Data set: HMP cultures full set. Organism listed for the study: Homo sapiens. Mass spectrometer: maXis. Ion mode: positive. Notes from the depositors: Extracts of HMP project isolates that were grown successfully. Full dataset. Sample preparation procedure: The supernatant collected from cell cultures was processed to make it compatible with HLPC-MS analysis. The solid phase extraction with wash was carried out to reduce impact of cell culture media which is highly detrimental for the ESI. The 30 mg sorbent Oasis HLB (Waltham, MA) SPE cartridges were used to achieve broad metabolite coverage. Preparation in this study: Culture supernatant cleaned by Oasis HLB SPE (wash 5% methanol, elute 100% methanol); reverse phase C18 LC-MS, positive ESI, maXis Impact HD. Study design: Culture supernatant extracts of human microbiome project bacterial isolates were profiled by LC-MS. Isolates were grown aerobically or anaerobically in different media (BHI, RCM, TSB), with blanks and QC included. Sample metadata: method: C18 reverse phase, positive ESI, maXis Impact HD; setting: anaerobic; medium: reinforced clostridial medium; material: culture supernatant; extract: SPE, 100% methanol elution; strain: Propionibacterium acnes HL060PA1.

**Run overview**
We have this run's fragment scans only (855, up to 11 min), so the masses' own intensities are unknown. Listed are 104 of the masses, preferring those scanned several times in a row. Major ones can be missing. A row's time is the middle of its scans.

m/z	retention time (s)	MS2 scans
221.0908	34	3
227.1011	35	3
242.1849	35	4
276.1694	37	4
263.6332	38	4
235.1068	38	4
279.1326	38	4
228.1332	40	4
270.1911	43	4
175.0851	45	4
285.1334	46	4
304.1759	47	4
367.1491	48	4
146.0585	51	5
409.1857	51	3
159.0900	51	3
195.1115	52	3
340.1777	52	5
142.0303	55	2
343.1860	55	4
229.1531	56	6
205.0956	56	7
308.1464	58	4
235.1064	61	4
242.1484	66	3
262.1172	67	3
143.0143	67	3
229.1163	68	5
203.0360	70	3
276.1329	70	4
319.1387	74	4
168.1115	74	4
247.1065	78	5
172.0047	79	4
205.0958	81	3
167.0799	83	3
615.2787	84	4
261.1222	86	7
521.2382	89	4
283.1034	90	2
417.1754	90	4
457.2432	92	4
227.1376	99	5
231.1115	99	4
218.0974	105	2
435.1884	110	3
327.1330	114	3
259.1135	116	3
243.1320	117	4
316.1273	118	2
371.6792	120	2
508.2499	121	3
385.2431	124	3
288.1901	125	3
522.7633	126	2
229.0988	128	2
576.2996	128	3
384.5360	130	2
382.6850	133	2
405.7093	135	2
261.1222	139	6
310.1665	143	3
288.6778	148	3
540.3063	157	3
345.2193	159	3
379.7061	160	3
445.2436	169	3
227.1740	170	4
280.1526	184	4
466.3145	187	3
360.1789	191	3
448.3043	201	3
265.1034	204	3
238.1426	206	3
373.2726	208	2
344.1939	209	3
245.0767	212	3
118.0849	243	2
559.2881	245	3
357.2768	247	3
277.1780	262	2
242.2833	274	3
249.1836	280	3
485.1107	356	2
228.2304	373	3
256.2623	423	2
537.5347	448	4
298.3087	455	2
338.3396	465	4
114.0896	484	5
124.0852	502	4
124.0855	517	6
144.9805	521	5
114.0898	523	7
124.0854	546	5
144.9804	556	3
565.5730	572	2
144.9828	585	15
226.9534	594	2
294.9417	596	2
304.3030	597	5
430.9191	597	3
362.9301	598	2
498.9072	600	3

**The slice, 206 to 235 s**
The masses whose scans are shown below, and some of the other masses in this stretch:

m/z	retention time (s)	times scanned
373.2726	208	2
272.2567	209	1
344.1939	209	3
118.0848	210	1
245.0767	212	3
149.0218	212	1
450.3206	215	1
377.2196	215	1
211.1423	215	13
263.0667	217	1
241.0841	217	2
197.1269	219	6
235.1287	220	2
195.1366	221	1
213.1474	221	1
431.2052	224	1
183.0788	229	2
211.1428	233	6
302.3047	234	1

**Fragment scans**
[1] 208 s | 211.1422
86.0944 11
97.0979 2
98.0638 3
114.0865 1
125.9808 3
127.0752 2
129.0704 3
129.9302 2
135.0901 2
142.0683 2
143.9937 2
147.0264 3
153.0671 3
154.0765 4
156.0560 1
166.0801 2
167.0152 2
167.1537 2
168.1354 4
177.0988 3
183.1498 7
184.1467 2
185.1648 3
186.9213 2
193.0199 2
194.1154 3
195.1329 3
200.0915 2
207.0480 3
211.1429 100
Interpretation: The ion is C11H19N2O2+. A better scan would help confirm this.

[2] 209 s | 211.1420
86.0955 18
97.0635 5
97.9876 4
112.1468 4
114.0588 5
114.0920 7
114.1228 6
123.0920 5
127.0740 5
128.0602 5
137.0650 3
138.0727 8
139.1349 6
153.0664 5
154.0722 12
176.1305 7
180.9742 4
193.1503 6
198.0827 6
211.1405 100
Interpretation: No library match. Formula: undetermined. Fragments with one fitting formula: 114.0920 C6H12NO+, 86.0955 C5H12N+. Often a marker: 86.0955 (leucine or isoleucine immonium); isomers are possible.

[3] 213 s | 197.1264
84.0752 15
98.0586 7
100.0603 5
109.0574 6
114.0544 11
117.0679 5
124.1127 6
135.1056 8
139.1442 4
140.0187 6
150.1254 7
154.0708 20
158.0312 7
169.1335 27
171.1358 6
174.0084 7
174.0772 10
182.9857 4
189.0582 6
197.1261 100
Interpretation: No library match. Formula: undetermined. Fragments with one fitting formula: 114.0544 C5H8NO2+.

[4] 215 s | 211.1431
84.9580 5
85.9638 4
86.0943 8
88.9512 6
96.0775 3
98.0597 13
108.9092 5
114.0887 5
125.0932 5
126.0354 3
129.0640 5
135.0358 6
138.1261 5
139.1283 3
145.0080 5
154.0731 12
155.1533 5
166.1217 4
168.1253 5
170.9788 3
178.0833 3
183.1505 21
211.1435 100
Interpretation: The ion is C11H19N2O2+.

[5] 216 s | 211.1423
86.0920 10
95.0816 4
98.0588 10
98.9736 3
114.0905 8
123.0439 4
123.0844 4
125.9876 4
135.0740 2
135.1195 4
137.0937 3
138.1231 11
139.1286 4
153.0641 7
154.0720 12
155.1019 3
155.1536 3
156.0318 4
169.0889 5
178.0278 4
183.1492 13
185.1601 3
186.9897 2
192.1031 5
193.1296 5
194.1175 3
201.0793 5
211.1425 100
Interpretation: The ion is C11H19N2O2+. A better scan would help confirm this.

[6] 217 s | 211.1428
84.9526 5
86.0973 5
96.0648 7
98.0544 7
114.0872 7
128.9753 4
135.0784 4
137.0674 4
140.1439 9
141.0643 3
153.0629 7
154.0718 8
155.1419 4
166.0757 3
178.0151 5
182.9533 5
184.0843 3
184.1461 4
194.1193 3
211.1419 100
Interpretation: The ion is C11H19N2O2+. A better scan would help confirm this.

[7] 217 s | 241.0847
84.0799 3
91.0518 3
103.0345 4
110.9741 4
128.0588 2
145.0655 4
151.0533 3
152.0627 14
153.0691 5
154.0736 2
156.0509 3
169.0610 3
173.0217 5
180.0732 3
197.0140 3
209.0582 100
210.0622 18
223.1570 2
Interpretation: Likely Methyl 2-benzoylbenzoate, COC(=O)c1ccccc1C(=O)c1ccccc1 (C15H12O3, [M+H]+). Estimated probability 0.75.
Possible structures for C15H12O3 [M+H]+ (probability):
- Methyl 2-benzoylbenzoate, COC(=O)c1ccccc1C(=O)c1ccccc1, p=75%
- not listed, p=25%

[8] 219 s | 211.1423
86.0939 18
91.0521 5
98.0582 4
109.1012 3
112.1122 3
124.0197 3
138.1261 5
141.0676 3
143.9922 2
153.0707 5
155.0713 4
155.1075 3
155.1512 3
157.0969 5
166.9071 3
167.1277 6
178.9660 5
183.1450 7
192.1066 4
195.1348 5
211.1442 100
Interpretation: The ion is C11H19N2O2+. A better scan would help confirm this.

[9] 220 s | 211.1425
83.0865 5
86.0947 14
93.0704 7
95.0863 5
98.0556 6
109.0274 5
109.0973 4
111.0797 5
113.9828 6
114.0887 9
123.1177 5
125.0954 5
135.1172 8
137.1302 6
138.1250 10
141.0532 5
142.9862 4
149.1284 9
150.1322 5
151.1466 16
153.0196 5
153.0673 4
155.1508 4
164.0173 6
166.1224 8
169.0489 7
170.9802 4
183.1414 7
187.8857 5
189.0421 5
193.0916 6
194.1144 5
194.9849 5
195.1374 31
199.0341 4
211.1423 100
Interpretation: The ion is C11H19N2O2+. A better scan would help confirm this.

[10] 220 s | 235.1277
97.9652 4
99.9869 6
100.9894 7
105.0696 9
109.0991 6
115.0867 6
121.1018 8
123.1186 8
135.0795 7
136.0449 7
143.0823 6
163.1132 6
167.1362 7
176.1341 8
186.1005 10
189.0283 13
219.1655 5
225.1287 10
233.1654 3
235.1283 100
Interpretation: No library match. Formula: undetermined. Fragments with one fitting formula: 121.1018 C9H13+, 115.0867 C5H11N2O+, 105.0696 C8H9+.

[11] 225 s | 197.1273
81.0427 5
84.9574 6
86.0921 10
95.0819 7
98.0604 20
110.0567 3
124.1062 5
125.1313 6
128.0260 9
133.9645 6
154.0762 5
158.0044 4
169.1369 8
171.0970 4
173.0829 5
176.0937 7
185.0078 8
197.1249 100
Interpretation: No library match. Formula: undetermined. Fragments with one fitting formula: 125.1313 C9H17+, 98.0604 C5H8NO+.

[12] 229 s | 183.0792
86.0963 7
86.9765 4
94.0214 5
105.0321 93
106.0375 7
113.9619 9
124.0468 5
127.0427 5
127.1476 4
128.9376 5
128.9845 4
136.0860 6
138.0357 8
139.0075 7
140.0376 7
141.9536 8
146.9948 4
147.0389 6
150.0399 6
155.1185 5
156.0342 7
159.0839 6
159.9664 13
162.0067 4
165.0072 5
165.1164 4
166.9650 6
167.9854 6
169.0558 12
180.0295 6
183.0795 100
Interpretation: Likely Benzophenone, O=C(c1ccccc1)c1ccccc1 (C13H10O, [M+H]+). A better scan would help confirm this. Estimated probability 0.83.
Possible structures for C13H10O [M+H]+ (probability):
- Benzophenone, O=C(c1ccccc1)c1ccccc1, p=83%
- not listed, p=17%

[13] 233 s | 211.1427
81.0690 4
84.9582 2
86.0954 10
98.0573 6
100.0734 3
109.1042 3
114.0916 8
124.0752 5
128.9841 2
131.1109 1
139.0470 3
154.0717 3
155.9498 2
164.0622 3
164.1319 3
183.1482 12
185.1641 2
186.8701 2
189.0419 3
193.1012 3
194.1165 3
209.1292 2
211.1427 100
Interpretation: Tentatively Cyclo(proline-leucine), CC(C)CC1NC(=O)C2CCCN2C1=O or a related isomer (C11H18N2O2, [M+H]+).

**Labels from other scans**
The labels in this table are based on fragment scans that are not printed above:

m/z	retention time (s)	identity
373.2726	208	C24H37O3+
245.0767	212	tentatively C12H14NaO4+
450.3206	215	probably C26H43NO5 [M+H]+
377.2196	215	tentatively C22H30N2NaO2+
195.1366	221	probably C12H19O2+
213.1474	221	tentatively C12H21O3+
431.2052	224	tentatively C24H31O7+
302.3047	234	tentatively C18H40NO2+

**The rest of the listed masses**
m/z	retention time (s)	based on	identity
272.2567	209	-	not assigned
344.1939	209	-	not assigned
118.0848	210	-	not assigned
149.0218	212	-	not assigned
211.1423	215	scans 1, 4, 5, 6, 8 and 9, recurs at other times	probably C11H19N2O2+ (perhaps background, or a peak's tail)
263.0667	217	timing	probably [M+Na]+ of the molecule that gives 241.0841 (likely Methyl 2-benzoylbenzoate), usually a lab contaminant
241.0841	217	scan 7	likely Methyl 2-benzoylbenzoate, C15H12O3 [M+H]+, usually a lab contaminant
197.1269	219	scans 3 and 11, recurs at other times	not assigned (perhaps background, or a peak's tail)
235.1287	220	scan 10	not assigned
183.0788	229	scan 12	likely Benzophenone, C13H10O [M+H]+, usually a lab contaminant
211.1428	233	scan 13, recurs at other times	tentatively Cyclo(proline-leucine) or an isomer, C11H18N2O2 [M+H]+ (perhaps background, or a peak's tail)

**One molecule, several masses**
- At 217 s, 2 masses probably come from one molecule, likely Methyl 2-benzoylbenzoate (C15H12O3), usually a lab contaminant: 241.0841 [M+H]+ and 263.0667 [M+Na]+.